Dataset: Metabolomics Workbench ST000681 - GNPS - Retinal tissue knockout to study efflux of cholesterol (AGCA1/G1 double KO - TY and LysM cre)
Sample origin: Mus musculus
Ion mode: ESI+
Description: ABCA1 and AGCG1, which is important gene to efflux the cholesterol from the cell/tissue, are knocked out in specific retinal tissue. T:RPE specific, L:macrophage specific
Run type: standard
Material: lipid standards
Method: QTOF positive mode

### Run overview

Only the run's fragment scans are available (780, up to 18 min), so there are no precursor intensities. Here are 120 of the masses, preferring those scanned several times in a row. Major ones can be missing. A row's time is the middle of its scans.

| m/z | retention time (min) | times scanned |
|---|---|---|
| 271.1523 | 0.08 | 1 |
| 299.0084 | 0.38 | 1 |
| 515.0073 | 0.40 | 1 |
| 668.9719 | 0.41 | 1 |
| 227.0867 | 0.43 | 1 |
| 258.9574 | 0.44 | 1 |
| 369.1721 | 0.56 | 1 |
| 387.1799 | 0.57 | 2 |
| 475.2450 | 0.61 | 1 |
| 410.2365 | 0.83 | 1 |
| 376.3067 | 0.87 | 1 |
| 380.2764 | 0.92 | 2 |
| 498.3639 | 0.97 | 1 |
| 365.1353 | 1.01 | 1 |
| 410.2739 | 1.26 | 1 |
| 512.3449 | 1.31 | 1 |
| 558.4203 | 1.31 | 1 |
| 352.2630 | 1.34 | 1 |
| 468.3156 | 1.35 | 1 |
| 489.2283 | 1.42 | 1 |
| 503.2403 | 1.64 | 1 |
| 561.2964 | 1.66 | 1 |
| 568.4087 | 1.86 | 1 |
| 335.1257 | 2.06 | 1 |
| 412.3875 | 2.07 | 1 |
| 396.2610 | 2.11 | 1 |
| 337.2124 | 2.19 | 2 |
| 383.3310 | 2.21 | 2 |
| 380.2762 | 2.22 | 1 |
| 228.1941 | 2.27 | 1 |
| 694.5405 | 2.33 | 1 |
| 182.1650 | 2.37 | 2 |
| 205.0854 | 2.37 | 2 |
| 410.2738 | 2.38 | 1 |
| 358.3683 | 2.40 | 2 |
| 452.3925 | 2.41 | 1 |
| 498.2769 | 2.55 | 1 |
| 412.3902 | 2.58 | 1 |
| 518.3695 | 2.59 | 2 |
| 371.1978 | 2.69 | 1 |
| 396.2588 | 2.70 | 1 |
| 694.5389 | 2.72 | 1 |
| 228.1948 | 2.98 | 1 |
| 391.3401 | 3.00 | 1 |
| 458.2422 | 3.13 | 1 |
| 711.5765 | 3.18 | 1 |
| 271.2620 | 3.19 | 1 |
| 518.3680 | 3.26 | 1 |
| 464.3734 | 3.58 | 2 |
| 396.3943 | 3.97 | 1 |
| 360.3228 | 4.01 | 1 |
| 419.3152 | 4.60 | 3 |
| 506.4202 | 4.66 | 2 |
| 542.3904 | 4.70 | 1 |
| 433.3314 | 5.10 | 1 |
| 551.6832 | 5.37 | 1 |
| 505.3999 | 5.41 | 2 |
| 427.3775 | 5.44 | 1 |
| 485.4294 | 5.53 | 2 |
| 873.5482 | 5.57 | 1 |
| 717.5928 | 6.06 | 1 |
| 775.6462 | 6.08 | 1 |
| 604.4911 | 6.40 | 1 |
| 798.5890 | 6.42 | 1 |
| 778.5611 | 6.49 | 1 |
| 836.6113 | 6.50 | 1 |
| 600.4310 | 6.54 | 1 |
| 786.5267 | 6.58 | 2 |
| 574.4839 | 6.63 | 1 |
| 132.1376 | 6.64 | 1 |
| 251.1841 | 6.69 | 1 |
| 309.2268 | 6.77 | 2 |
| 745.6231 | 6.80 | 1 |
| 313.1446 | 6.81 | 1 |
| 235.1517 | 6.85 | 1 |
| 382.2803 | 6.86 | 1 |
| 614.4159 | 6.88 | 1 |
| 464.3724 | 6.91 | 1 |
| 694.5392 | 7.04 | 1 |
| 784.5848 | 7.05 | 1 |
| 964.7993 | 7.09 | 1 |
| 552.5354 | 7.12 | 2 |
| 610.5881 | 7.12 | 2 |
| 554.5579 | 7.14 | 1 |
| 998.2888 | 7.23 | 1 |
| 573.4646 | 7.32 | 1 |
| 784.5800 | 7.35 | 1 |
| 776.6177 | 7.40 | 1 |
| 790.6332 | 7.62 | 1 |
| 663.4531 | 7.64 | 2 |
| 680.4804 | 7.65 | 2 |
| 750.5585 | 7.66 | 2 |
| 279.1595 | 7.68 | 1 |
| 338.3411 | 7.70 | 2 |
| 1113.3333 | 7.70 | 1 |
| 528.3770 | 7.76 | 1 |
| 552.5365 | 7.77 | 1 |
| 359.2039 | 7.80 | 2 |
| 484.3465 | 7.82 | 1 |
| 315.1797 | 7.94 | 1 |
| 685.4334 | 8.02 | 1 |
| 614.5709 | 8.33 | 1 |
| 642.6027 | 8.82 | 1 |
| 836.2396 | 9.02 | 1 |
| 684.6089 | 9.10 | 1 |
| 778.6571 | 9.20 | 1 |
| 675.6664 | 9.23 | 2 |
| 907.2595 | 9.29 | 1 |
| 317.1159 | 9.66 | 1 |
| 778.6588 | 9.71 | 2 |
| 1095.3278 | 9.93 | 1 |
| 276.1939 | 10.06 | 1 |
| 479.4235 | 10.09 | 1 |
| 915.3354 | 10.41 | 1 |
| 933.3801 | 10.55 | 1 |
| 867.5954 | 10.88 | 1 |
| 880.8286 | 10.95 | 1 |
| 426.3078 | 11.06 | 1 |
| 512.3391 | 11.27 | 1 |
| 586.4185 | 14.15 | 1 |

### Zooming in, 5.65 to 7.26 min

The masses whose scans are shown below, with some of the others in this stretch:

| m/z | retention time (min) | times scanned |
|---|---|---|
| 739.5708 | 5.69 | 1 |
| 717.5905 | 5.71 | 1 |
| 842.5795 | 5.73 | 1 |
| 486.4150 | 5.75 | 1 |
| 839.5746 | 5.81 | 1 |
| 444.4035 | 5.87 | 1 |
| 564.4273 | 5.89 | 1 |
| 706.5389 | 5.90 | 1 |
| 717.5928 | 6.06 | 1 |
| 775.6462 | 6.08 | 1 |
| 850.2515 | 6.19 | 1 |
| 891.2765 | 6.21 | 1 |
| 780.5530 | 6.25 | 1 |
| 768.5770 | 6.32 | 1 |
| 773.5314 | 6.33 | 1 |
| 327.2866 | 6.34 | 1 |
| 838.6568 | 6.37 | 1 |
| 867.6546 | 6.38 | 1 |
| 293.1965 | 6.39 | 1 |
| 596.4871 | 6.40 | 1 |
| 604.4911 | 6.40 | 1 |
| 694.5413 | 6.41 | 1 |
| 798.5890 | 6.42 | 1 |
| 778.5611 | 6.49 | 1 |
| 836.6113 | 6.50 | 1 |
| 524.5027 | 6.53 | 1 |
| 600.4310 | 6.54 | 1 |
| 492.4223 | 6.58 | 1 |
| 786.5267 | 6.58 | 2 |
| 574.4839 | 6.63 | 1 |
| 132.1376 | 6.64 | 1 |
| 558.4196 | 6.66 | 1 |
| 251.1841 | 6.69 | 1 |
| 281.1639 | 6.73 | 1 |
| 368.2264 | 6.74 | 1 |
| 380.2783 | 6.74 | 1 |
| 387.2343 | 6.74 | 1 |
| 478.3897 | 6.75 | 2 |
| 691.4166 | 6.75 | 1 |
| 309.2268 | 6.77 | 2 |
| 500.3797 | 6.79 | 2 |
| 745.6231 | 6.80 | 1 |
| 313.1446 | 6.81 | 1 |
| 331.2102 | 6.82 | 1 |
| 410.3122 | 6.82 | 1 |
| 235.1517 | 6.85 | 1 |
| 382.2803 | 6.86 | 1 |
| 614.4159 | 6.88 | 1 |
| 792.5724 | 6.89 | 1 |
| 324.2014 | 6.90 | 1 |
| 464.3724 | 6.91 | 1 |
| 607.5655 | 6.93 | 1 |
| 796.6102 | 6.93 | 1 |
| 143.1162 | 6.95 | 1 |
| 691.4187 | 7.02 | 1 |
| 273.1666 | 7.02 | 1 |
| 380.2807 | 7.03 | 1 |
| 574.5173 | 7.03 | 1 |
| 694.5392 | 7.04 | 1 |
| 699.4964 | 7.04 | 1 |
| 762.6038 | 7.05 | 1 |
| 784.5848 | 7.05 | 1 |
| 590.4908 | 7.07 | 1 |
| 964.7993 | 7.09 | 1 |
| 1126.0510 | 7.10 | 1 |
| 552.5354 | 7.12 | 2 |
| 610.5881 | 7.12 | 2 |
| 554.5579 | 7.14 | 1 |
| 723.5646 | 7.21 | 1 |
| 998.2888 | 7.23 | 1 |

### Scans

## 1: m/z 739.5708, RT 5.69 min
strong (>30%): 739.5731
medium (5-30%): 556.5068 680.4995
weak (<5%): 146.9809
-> Likely formula C40H81N2O6P ([M+Na]+, ion C40H81N2NaO6P+). Class: Sphingolipids.
Peak formulas, by exact mass:
  m/z 739.5731 C40H81N2NaO6P+ (precursor)
  m/z 680.4995 C37H72NNaO6P+ loss of C3H9N

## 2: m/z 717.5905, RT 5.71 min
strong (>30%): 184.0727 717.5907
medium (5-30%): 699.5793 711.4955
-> Appears at about the same time as scan 1, and together they fit one molecule, C40H81N2O6P, as [M+Na]+ there and [M+H]+ here. Lipid SM 35:1;O2 (C40H81N2O6P, [M+H]+); chains and positions are not fixed.
Peak formulas, by exact mass:
  m/z 717.5907 C40H82N2O6P+ (precursor)
  m/z 699.5793 C40H80N2O5P+ loss of H2O
  m/z 184.0727 C5H15NO4P+

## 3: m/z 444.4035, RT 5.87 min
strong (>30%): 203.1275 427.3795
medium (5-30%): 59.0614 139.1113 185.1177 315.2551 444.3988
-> Likely formula C26H50O4 ([M+NH4]+, ion C26H54NO4+).
Peak formulas, by exact mass:
  m/z 444.3988 C26H54NO4+ (precursor)
  m/z 427.3795 C26H51O4+ loss of NH3
  m/z 203.1275 C10H19O4+
  m/z 185.1177 C10H17O3+
  m/z 139.1113 C9H15O+

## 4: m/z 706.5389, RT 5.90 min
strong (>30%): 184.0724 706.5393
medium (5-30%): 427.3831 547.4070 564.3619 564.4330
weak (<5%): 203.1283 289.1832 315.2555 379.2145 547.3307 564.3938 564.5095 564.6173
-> Fragments are those of a phosphatidylcholine. Mass fits PC 30:0, C38H76NO8P, as [M+H]+. Sum composition; the individual chains are not resolved.
Peak formulas, by exact mass:
  m/z 706.5393 C38H77NO8P+ (precursor)
  m/z 564.5095 C32H71NO4P+
  m/z 564.4330 C30H63NO6P+
  m/z 564.3619 C28H55NO8P+
  m/z 203.1283 C10H19O4+
  m/z 184.0724 C5H15NO4P+

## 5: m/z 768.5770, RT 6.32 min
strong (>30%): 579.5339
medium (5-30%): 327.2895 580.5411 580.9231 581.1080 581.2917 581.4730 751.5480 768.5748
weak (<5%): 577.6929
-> Fragments are those of a phosphatidylglycerol (or its isomer BMP). Mass fits PG 34:0, C40H79O10P, as [M+NH4]+. Sum composition; the individual chains are not resolved.
Peak formulas, by exact mass:
  m/z 768.5748 C40H83NO10P+ (precursor)
  m/z 751.5480 C40H80O10P+ loss of NH3
  m/z 579.5339 C37H71O4+
  m/z 327.2895 C20H39O3+

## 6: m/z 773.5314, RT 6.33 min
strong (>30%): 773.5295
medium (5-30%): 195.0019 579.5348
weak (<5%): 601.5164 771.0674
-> Elutes with scan 5, and the two masses fit one molecule, C40H79O10P, as [M+NH4]+ there and [M+Na]+ here. That would make the ion C40H79NaO10P+.
Peak formulas, by exact mass:
  m/z 773.5295 C40H79NaO10P+ (precursor)
  m/z 195.0019 C3H9NaO6P+

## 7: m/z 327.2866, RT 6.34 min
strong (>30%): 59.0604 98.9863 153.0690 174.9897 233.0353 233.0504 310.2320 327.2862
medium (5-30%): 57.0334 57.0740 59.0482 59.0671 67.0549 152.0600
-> By mass alone: 67.0549 C5H7+, 59.0604 C2H7N2+, 59.0482 C3H7O+, 57.0334 C3H5O+.

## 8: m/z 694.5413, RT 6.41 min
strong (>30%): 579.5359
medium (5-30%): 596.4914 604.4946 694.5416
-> Ion formula probably C37H77NO8P+.

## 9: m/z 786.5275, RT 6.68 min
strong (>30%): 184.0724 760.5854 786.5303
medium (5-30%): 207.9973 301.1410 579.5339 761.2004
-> Ion formula probably C42H77NO10P+.

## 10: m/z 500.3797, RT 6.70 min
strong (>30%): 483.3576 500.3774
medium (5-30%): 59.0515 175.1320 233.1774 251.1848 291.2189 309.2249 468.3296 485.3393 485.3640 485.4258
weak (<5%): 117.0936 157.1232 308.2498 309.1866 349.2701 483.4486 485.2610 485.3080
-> Ion formula probably C24H54NO9+. This spectrum alone may not be enough to confirm it.

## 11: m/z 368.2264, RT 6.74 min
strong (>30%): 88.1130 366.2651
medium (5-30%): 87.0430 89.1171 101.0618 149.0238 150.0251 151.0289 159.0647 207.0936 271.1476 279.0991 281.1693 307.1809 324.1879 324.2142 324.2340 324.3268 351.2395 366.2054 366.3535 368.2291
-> By mass alone: 88.1130 C5H14N+, 87.0430 C4H7O2+.

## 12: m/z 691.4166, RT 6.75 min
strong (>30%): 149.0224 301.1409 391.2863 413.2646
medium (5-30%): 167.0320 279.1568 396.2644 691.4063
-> Likely formula C40H60O8 ([M+Na]+, ion C40H60NaO8+).
Peak formulas, by exact mass:
  m/z 391.2863 C24H39O4+
  m/z 149.0224 C8H5O3+

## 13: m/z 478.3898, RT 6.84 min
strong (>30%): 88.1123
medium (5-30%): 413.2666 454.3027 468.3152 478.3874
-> Ion formula probably C29H52NO4+. Class: Steroids and steroid derivatives.
Peak formulas, by exact mass:
  m/z 478.3874 C29H52NO4+ (precursor)
  m/z 88.1123 C5H14N+

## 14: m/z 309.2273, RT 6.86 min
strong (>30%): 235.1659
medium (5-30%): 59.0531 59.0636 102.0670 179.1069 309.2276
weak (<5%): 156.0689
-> Tentative formulas, best first: C16H29N4O2+, score 0.09.

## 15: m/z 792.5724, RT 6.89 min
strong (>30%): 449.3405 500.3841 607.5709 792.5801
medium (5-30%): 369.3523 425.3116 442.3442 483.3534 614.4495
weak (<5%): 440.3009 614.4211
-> [M+H]+ of PS 36:0, C42H82NO10P (rule-based lipid annotation). Sum composition; the individual chains are not resolved.
Peak formulas, by exact mass:
  m/z 792.5801 C42H83NO10P+ (precursor)
  m/z 614.4495 C34H65NO6P+
  m/z 500.3841 C28H55NO4P+
  m/z 449.3405 C24H50O5P+
  m/z 442.3442 C25H49NO3P+
  m/z 440.3009 C24H42NO6+
  m/z 369.3523 C27H45+

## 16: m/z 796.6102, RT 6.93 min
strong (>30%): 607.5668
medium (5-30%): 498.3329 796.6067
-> PG 36:0, C42H83O10P, [M+NH4]+; phosphatidylglycerol (or its isomer BMP) by its class-specific fragments. Only the total of carbons and double bonds is known.
Peak formulas, by exact mass:
  m/z 796.6067 C42H87NO10P+ (precursor)
  m/z 607.5668 C39H75O4+

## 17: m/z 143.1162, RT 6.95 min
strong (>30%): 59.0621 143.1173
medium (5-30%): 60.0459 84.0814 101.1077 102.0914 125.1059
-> By mass alone: 101.1077 C5H13N2+.

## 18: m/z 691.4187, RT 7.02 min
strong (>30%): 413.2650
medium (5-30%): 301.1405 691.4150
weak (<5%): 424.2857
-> Likely formula C40H60O8 ([M+Na]+, ion C40H60NaO8+). A better scan would help confirm this.
Ranked candidates for C40H60O8 [M+Na]+:
  CCC(C)C(=O)c1c(O)c(CC=C(C)C)c(O)c(C(CCCCC(C)C)c2c(O)c(CC=C(C)C)c(O)c(C(O)C(C)CC)c2O)c1O (in silico) 0.14
  none of these 0.86

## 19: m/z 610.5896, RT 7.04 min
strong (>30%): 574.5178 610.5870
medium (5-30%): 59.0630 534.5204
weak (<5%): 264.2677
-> Likely inorganic or metal-containing ion.

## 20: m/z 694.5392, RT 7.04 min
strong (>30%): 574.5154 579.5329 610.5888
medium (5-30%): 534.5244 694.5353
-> Ion formula C37H77NO8P+; adduct and structure open.

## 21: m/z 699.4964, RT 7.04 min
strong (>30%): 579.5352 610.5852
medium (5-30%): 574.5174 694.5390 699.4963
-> Likely formula C37H73O8P ([M+Na]+, ion C37H73NaO8P+). Class: Glycerophospholipids.
Peak formulas, by exact mass:
  m/z 699.4963 C37H73NaO8P+ (precursor)
  m/z 579.5352 C35H72NaO4+

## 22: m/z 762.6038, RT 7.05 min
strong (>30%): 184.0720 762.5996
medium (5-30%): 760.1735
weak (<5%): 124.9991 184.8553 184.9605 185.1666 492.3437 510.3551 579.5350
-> [M+H]+ of PC 34:0, C42H84NO8P (rule-based lipid annotation). Sum composition; the individual chains are not resolved.
Peak formulas, by exact mass:
  m/z 762.5996 C42H85NO8P+ (precursor)
  m/z 579.5350 C37H71O4+
  m/z 510.3551 C25H53NO7P+
  m/z 492.3437 C25H51NO6P+
  m/z 184.0720 C5H15NO4P+
  m/z 124.9991 C2H6O4P+

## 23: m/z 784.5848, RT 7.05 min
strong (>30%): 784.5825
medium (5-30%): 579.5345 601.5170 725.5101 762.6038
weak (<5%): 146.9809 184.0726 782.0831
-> Appears at about the same time as scan 22, and the two masses fit one molecule, C42H84NO8P, as [M+H]+ there and [M+Na]+ here. So this ion is probably C42H84NNaO8P+.
Peak formulas, by exact mass:
  m/z 784.5825 C42H84NNaO8P+ (precursor)
  m/z 725.5101 C39H75NaO8P+ loss of C3H9N
  m/z 146.9809 C2H5NaO4P+

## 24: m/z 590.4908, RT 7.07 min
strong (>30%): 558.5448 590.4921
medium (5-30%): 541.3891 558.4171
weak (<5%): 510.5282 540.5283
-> Ion formula C35H69KNO3+; adduct and structure open. Another ion of the same compound would help confirm this. Much of the strong signal is not assigned to this ion.

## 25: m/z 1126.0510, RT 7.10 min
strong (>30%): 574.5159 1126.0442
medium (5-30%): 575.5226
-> Ion formula probably C70H138N2NaO6+. Another ion of the same compound would help confirm this. Much of the strong signal is not assigned to this ion.

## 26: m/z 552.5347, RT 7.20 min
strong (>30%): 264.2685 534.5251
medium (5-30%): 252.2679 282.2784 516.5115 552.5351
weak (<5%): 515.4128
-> Fragments are those of a ceramide. Mass fits Cer 18:1;O2/17:0, C35H69NO3, as [M+H]+.
Peak formulas, by exact mass:
  m/z 552.5351 C35H70NO3+ (precursor)
  m/z 534.5251 C35H68NO2+ loss of H2O
  m/z 516.5115 C35H66NO+ loss of 2 H2O
  m/z 282.2784 C18H36NO+
  m/z 264.2685 C18H34N+
  m/z 252.2679 C17H34N+

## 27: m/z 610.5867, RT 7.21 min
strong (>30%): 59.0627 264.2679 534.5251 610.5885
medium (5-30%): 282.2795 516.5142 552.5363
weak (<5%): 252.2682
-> Likely inorganic or metal-containing ion. A better scan would help confirm this.

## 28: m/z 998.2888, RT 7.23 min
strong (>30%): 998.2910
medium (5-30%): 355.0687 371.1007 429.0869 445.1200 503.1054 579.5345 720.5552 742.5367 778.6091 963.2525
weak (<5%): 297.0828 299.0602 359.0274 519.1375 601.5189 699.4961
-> Likely siloxane background ion. A better scan would help confirm this.

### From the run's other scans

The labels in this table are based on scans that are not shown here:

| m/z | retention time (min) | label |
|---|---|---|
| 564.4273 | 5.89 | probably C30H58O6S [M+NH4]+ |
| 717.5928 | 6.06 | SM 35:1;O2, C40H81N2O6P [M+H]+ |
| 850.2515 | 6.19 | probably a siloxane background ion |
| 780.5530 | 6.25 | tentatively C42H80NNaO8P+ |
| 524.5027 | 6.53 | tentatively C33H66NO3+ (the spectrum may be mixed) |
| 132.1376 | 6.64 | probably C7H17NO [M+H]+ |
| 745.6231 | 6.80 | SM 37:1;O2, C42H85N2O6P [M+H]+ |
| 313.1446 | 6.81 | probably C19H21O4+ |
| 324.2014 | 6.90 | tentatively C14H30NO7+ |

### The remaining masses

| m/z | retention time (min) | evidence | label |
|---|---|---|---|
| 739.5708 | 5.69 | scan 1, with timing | probably [M+Na]+ of the molecule that gives 717.5905 (SM 35:1;O2) |
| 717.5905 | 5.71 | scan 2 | SM 35:1;O2, C40H81N2O6P [M+H]+ |
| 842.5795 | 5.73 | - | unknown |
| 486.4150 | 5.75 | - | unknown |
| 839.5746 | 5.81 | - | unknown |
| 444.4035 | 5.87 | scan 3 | probably C26H50O4 [M+NH4]+ |
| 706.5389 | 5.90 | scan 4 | PC 30:0, C38H76NO8P [M+H]+ |
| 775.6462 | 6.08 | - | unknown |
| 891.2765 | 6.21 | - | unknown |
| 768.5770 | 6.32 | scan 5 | PG 34:0 or its isomer BMP, C40H79O10P [M+NH4]+ |
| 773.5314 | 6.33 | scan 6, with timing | probably [M+Na]+ of the molecule that gives 768.5770 (PG 34:0 or its isomer BMP) |
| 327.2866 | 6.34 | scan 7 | unknown |
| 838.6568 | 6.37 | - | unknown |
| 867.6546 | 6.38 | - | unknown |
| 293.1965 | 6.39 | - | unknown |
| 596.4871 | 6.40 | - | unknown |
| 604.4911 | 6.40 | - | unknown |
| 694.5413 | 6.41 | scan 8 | tentatively C37H77NO8P+ |
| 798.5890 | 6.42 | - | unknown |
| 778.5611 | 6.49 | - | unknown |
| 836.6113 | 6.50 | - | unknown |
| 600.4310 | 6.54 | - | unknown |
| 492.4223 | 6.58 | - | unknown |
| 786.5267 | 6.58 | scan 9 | tentatively C42H77NO10P+ |
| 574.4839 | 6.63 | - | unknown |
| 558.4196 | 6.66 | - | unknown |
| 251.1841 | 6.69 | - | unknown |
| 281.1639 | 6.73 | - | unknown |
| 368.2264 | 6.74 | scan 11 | unknown |
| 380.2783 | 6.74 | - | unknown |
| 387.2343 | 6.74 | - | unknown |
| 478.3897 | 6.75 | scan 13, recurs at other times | tentatively C29H52NO4+ (perhaps background, or a peak's tail) |
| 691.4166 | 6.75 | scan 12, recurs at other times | probably C40H60O8 [M+Na]+ (perhaps background, or a peak's tail) |
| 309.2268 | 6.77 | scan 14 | unknown |
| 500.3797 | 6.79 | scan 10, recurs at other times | tentatively C24H54NO9+ (perhaps background, or a peak's tail) |
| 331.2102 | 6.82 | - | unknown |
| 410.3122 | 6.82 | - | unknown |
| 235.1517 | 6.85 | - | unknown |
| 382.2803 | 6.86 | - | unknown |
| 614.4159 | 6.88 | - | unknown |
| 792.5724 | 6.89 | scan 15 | PS 36:0, C42H82NO10P [M+H]+ |
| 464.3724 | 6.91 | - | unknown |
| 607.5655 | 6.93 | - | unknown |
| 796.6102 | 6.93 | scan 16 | PG 36:0 or its isomer BMP, C42H83O10P [M+NH4]+ |
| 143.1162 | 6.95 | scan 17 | unknown |
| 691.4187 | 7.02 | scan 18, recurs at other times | probably C40H60O8 [M+Na]+ (perhaps background, or a peak's tail) |
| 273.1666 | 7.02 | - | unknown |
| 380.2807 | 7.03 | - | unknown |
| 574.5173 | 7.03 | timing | probably [M+Na]+ of the molecule that gives 552.5354 (Cer 18:1;O2/17:0) |
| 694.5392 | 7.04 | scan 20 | probably C37H77NO8P+ |
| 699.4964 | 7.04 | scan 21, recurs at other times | probably C37H73O8P [M+Na]+ (perhaps background, or a peak's tail) |
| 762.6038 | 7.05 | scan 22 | PC 34:0, C42H84NO8P [M+H]+ |
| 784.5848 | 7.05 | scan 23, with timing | probably [M+Na]+ of the molecule that gives 762.6038 (PC 34:0) |
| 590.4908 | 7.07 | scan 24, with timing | probably [M+K]+ of the molecule that gives 552.5354 (Cer 18:1;O2/17:0) |
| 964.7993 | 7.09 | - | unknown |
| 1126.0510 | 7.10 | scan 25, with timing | probably [2M+Na]+ of the molecule that gives 552.5354 (Cer 18:1;O2/17:0) |
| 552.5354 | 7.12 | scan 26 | Cer 18:1;O2/17:0, C35H69NO3 [M+H]+ |
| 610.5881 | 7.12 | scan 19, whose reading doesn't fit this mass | unknown |
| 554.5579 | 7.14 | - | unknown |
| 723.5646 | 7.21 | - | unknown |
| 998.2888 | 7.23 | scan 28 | probably a siloxane background ion |

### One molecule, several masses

- At 5.71 min, 2 masses probably come from one molecule, SM 35:1;O2 (C40H81N2O6P): 717.5905 [M+H]+ and 739.5708 [M+Na]+.
- At 6.32 min, 2 masses probably come from one molecule, PG 34:0 or its isomer BMP (C40H79O10P): 768.5770 [M+NH4]+ and 773.5314 [M+Na]+.
- At 7.05 min, 2 masses probably come from one molecule, PC 34:0 (C42H84NO8P): 762.6038 [M+H]+ and 784.5848 [M+Na]+.
- At 7.12 min, 4 masses probably come from one molecule, Cer 18:1;O2/17:0 (C35H69NO3): 552.5354 [M+H]+, 574.5173 [M+Na]+, 590.4908 [M+K]+ and 1126.0510 [2M+Na]+.